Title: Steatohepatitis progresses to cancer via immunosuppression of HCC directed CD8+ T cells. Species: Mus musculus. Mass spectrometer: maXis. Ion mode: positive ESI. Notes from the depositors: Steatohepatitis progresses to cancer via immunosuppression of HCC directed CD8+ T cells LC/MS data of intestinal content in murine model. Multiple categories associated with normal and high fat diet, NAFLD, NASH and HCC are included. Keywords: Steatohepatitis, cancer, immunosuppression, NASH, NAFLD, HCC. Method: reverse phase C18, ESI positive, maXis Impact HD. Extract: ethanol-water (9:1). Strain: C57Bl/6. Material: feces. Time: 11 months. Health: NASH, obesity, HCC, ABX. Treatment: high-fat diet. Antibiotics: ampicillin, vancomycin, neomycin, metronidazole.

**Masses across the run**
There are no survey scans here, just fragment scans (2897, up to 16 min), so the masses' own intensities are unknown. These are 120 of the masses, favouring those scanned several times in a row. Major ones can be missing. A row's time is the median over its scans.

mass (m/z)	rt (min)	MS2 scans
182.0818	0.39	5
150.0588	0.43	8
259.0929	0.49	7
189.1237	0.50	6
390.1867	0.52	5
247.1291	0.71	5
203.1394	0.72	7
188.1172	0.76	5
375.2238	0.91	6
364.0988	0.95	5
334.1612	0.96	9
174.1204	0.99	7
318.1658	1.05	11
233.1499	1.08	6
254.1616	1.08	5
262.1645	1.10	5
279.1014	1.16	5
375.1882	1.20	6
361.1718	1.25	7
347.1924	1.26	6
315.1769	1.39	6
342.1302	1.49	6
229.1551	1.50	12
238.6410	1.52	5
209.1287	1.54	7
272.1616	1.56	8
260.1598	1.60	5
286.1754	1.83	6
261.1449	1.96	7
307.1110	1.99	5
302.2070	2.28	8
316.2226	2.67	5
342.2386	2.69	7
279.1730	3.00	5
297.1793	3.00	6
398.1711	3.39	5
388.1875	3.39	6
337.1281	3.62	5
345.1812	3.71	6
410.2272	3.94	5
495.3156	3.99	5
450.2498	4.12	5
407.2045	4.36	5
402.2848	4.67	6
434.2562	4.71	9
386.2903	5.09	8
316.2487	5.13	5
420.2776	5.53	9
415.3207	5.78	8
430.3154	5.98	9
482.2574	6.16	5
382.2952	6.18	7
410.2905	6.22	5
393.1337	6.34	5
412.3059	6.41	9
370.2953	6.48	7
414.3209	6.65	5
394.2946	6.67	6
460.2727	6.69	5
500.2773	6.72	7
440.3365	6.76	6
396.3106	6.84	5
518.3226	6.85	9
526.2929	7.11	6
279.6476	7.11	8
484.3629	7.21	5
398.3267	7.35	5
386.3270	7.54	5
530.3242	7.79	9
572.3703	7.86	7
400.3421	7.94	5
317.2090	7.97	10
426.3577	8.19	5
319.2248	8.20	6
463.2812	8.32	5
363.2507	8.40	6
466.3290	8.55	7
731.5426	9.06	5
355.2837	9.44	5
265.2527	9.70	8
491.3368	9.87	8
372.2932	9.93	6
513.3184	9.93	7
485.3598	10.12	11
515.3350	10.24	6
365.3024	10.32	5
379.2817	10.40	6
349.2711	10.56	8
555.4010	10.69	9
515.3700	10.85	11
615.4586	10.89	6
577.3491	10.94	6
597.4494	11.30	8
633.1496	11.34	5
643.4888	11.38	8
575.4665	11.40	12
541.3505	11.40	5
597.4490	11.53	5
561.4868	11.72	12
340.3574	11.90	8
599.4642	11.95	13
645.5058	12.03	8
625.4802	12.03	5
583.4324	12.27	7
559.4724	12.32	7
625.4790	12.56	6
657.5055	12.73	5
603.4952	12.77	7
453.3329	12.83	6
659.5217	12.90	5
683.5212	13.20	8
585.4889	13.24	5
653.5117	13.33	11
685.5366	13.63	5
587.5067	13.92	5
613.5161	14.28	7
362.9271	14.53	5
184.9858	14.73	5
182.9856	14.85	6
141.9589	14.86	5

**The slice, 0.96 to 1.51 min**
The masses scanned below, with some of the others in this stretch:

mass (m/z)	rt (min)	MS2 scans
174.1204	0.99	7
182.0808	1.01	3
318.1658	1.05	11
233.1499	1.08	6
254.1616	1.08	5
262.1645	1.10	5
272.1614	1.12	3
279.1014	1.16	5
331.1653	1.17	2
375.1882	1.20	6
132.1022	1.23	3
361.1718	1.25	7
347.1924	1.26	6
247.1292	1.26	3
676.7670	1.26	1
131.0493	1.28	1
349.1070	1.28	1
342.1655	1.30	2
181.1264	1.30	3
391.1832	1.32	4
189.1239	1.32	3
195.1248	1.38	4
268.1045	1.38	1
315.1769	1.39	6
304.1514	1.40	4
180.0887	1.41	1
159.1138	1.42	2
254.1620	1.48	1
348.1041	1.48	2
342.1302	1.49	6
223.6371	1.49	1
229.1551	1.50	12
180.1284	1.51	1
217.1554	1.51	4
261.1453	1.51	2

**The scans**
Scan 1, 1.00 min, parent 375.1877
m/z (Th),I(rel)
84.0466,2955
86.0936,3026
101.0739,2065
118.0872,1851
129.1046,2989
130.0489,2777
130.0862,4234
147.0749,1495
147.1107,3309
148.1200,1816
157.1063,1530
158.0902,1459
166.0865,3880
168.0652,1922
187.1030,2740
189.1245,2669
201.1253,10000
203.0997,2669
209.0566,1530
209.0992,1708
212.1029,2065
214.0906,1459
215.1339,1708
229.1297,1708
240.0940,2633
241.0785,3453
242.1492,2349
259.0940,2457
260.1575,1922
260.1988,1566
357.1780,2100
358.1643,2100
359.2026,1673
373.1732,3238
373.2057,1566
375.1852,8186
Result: Best ion formula, uncertain: C15H27N4O7+. This scan alone may not settle the call.

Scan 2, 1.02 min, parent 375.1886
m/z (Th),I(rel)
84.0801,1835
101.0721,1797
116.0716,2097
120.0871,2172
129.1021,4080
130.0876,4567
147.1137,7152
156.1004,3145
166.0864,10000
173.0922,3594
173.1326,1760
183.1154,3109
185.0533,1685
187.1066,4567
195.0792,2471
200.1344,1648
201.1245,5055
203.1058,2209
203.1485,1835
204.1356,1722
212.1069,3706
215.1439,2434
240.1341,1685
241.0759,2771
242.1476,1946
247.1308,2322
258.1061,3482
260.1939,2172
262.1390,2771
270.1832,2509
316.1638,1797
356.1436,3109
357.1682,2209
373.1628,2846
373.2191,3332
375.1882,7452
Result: Best ion formula, uncertain: C15H27N4O7+. This scan alone may not settle the call.

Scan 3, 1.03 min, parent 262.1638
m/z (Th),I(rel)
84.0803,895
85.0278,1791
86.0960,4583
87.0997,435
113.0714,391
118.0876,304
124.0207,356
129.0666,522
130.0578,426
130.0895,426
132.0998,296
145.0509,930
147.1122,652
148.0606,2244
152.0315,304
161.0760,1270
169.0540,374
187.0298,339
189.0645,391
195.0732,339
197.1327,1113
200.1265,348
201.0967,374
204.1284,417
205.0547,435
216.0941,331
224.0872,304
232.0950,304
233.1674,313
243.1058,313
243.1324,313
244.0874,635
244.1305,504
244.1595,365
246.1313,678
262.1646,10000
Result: Low-mass fragments fit 148.0606 C5H10NO4+, 113.0714 C5H9N2O+.

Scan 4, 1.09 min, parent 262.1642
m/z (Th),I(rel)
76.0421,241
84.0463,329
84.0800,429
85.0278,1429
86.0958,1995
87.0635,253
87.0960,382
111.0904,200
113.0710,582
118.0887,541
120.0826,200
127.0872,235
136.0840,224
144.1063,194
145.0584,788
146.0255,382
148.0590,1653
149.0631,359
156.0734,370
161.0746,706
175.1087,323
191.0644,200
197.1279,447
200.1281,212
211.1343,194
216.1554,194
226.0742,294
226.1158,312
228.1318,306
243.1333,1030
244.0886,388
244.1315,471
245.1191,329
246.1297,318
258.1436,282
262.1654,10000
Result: Best ion formula, uncertain: C12H24NO5+. This scan alone may not settle the call.

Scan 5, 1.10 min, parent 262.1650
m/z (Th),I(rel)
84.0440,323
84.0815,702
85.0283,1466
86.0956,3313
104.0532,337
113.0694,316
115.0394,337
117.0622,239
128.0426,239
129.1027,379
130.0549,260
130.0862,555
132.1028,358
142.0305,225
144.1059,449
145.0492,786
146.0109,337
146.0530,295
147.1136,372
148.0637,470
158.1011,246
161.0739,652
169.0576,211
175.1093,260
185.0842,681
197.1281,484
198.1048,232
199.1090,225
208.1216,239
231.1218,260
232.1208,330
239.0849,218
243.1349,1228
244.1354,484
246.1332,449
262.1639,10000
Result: C12H24NO5+; most likely C12H23NO5 as [M+H]+. No structure assigned. This scan alone may not settle the call.
Fragment ions:
  262.1639 = C12H24NO5+ (precursor)
  246.1332 = C11H20NO5+
  231.1218 = C11H19O5+
  145.0492 = C6H9O4+
  132.1028 = C6H14NO2+
  130.0862 = C6H12NO2+
  115.0394 = C5H7O3+
  86.0956 = C5H12N+
  85.0283 = C4H5O2+
  84.0815 = C5H10N+
  84.0440 = C4H6NO+

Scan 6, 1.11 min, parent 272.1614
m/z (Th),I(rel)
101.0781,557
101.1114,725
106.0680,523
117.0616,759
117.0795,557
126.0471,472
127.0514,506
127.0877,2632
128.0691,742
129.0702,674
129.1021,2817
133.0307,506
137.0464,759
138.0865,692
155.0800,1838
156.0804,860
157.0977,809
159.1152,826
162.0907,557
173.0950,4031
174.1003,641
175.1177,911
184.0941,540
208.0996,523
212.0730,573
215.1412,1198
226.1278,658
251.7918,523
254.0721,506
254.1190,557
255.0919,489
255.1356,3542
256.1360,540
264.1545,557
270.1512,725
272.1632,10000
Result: Neutral losses: NH3 to 255.1356. Low-mass fragments fit 157.0977 C7H13N2O2+, 129.1021 C6H13N2O+.

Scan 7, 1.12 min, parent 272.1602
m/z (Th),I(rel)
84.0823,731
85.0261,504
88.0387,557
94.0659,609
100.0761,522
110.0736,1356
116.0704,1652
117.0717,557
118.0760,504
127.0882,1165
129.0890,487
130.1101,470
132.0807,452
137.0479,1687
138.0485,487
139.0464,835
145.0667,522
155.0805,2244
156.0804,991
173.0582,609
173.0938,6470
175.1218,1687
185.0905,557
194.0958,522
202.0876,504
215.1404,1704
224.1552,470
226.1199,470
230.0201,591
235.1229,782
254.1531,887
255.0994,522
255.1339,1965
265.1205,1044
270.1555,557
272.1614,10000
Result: Best ion formula, uncertain: C12H22N3O4+. This scan alone may not settle the call.

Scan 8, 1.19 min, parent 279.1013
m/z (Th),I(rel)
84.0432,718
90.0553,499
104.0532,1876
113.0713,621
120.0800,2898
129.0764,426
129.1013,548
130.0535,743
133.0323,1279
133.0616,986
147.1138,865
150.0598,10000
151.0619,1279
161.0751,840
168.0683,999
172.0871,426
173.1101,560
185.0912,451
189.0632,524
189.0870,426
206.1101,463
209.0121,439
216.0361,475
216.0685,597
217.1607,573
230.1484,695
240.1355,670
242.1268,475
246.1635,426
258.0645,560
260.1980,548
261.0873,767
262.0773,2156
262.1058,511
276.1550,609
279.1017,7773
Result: Best ion formula, uncertain: C10H19N2O5S+.

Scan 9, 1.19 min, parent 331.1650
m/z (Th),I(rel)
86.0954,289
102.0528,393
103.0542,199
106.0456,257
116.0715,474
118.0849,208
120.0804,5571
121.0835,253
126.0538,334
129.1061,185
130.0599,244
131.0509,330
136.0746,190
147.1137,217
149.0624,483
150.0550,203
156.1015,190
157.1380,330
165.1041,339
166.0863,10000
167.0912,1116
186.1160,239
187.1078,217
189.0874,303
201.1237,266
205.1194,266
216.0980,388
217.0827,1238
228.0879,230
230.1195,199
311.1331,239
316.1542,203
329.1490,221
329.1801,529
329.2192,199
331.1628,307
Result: Ion formula C18H23N2O4+; adduct and structure open. This scan alone may not settle the call.
Fragment ions:
  331.1628 = C18H23N2O4+ (precursor)
  166.0863 = C9H12NO2+
  120.0804 = C8H10N+
  116.0715 = C5H10NO2+

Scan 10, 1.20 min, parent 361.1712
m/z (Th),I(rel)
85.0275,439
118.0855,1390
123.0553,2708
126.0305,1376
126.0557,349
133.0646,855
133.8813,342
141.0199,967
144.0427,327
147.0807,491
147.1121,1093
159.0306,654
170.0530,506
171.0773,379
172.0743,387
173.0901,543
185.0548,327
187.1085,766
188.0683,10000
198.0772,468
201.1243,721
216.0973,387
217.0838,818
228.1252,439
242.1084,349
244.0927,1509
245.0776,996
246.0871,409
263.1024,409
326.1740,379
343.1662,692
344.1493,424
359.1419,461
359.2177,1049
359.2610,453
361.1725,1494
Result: Best ion formula, uncertain: C14H25N4O7+.
Fragment ions:
  361.1725 = C14H25N4O7+ (precursor)
  263.1024 = C13H15N2O4+
  246.0871 = C12H12N3O3+
  245.0776 = C9H13N2O6+
  244.0927 = C9H14N3O5+
  201.1243 = C9H17N2O3+
  187.1085 = C8H15N2O3+
  147.1121 = C6H15N2O2+
  147.0807 = C10H11O+
  133.0646 = C9H9O+
  126.0305 = C4H4N3O2+
  123.0553 = C6H7N2O+
  118.0855 = C5H12NO2+

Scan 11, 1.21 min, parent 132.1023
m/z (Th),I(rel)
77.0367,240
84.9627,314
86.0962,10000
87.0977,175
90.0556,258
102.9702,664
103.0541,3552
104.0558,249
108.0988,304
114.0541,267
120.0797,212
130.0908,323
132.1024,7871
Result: Tentatively Leucine, CC(C)CC(N)C(=O)O or a related isomer (C6H13NO2, [M+H]+).
Fragment ions:
  132.1024 = C6H14NO2+ (precursor)
  86.0962 = C5H12N+

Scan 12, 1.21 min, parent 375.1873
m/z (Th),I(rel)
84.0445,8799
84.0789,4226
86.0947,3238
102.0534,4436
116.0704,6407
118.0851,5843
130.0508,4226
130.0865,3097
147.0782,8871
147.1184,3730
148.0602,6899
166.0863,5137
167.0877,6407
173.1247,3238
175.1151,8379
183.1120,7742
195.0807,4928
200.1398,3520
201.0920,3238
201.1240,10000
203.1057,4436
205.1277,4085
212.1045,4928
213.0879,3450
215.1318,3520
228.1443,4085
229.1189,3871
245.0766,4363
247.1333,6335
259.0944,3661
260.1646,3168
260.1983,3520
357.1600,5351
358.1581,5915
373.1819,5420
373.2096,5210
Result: Best ion formula, uncertain: C15H27N4O7+. Another ion of the same compound would help confirm this.
Fragment ions:
  259.0944 = C13H13N3O3+•
  245.0766 = C9H13N2O6+
  229.1189 = C10H17N2O4+
  213.0879 = C9H13N2O4+
  212.1045 = C11H16O4+•
  201.1240 = C9H17N2O3+
  201.0920 = C13H13O2+
  200.1398 = C9H18N3O2+
  183.1120 = C9H15N2O2+
  166.0863 = C9H12NO2+
  148.0602 = C5H10NO4+
  147.0782 = C8H9N3+•
  130.0865 = C6H12NO2+
  130.0508 = C5H8NO3+
  116.0704 = C5H10NO2+
  84.0445 = C4H6NO+

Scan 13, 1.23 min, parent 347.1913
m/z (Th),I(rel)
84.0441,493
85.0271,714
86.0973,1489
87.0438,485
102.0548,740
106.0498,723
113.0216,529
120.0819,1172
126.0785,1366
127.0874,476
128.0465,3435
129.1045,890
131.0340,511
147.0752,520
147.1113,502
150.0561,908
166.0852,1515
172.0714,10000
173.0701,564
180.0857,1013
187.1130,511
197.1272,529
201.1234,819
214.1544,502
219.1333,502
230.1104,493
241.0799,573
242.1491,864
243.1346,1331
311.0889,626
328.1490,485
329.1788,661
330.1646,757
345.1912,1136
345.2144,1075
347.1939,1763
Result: Best ion formula, uncertain: C14H27N4O6+. This scan alone may not settle the call.
Fragment ions:
  347.1939 = C14H27N4O6+ (precursor)
  243.1346 = C11H19N2O4+
  242.1491 = C11H20N3O3+
  219.1333 = C9H19N2O4+
  214.1544 = C10H20N3O2+
  201.1234 = C9H17N2O3+
  173.0701 = C10H9N2O+
  172.0714 = C6H10N3O3+
  166.0852 = C7H10N4O+•
  131.0340 = C5H7O4+
  127.0874 = C6H11N2O+
  106.0498 = C3H8NO3+
  102.0548 = C4H8NO2+
  87.0438 = C4H7O2+
  86.0973 = C5H12N+
  84.0441 = C4H6NO+

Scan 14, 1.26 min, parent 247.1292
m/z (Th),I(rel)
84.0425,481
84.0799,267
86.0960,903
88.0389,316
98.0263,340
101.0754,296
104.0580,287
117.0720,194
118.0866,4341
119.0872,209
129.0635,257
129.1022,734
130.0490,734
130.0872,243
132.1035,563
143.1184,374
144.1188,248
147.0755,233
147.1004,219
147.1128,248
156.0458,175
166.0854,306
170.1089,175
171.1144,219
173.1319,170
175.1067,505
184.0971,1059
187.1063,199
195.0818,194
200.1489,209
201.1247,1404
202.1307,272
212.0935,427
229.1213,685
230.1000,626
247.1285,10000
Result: C10H19N2O5+; most likely C10H18N2O5 as [M+H]+. No structure assigned. Class: Carboxylic acids and derivatives.
Fragment ions:
  247.1285 = C10H19N2O5+ (precursor)
  184.0971 = C9H14NO3+
  166.0854 = C9H12NO2+
  147.1128 = C6H15N2O2+
  147.0755 = C5H11N2O3+
  143.1184 = C7H15N2O+
  130.0872 = C6H12NO2+
  130.0490 = C5H8NO3+
  129.1022 = C6H13N2O+
  118.0866 = C5H12NO2+
  88.0389 = C3H6NO2+
  86.0960 = C5H12N+
  84.0799 = C5H10N+
Possible structures for C10H18N2O5 [M+H]+ (probability):
  gamma-glutamylvaline, CC(C)C(NC(=O)CCC(N)C(=O)O)C(=O)O 0.39
  2-amino-5-[[(1S)-1-carboxybutyl]amino]-5-oxopentanoic acid, CCCC(NC(=O)CCC(N)C(=O)O)C(=O)O 0.20
  not listed 0.41

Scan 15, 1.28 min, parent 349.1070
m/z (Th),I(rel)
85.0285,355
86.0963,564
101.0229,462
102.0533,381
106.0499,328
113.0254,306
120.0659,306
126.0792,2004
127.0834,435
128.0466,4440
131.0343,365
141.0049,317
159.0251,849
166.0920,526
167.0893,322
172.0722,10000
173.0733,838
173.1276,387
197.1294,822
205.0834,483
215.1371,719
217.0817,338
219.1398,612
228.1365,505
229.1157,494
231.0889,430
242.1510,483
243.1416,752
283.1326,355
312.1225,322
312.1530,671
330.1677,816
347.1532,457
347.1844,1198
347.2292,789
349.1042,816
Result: Tentatively Cc1ncc([N+](=O)[O-])n1CCOC1OC(C(=O)O)C(O)C(O)C1O or a related isomer (C12H17N3O9, [M+H]+). Class: Organooxygen compounds. The selected precursor is its M+1 isotope peak.

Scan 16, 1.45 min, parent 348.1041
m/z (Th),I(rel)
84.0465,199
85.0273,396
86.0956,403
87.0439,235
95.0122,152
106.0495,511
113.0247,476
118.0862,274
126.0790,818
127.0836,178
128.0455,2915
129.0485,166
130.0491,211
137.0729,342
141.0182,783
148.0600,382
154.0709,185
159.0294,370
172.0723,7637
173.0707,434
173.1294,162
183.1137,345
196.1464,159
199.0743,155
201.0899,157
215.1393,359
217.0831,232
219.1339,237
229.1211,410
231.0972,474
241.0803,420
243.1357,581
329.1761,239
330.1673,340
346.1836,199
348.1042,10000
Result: C12H18N3O9+; most likely C12H17N3O9 as [M+H]+. No structure assigned.
Fragment ions:
  348.1042 = C12H18N3O9+ (precursor)
  231.0972 = C9H15N2O5+
  183.1137 = C9H15N2O2+
  173.0707 = C10H9N2O+
  172.0723 = C6H10N3O3+
  159.0294 = C6H7O5+
  148.0600 = C5H10NO4+
  141.0182 = C6H5O4+
  128.0455 = C4H6N3O2+
  106.0495 = C3H8NO3+
  86.0956 = C5H12N+
Possible structures for C12H17N3O9 [M+H]+ (probability):
  Cc1ncc([N+](=O)[O-])n1CCOC1OC(C(=O)O)C(O)C(O)C1O 0.63
  not listed 0.37

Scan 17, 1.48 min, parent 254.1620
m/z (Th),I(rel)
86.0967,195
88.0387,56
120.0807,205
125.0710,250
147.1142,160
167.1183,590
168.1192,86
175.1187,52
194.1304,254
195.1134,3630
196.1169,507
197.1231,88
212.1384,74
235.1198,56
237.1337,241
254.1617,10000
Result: C11H20N5O2+; most likely C11H19N5O2 as [M+H]+. No structure assigned. Class: Carboxylic acids and derivatives.
Fragment ions:
  254.1617 = C11H20N5O2+ (precursor)
  237.1337 = C11H17N4O2+
  195.1134 = C10H15N2O2+
  167.1183 = C9H15N2O+
  125.0710 = C6H9N2O+
  120.0807 = C8H10N+
  86.0967 = C5H12N+
Possible structures for C11H19N5O2 [M+H]+ (probability):
  Verpacamide A, NC(N)=NCCCC1NC(=O)C2CCCN2C1=O 0.59
  not listed 0.41

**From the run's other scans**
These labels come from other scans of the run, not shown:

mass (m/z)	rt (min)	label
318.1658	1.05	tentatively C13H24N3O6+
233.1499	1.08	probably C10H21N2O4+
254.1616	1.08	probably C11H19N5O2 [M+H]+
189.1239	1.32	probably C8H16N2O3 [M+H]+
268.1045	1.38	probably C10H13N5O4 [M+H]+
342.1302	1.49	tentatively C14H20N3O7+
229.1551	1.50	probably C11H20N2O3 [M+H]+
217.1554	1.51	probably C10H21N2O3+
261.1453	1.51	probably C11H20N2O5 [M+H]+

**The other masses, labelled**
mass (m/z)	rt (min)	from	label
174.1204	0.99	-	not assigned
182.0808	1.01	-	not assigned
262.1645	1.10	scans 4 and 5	probably C12H23NO5 [M+H]+
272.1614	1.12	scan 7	tentatively C12H22N3O4+
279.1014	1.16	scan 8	tentatively C10H19N2O5S+
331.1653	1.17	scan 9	probably C18H23N2O4+
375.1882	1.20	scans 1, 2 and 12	tentatively C15H27N4O7+
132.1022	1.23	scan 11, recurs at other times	tentatively Leucine or an isomer, C6H13NO2 [M+H]+ (perhaps background, or a peak's tail)
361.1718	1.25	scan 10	tentatively C14H25N4O7+
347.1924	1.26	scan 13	tentatively C14H27N4O6+
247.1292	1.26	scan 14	probably C10H18N2O5 [M+H]+
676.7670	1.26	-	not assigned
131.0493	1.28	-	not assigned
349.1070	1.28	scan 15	perhaps an isotope peak of C12H18N3O9+
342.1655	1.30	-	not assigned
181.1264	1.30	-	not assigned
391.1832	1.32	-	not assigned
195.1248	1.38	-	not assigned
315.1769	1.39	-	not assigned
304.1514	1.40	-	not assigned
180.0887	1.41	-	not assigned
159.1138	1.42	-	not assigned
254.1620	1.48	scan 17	probably C11H19N5O2 [M+H]+
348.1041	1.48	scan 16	probably C12H17N3O9 [M+H]+
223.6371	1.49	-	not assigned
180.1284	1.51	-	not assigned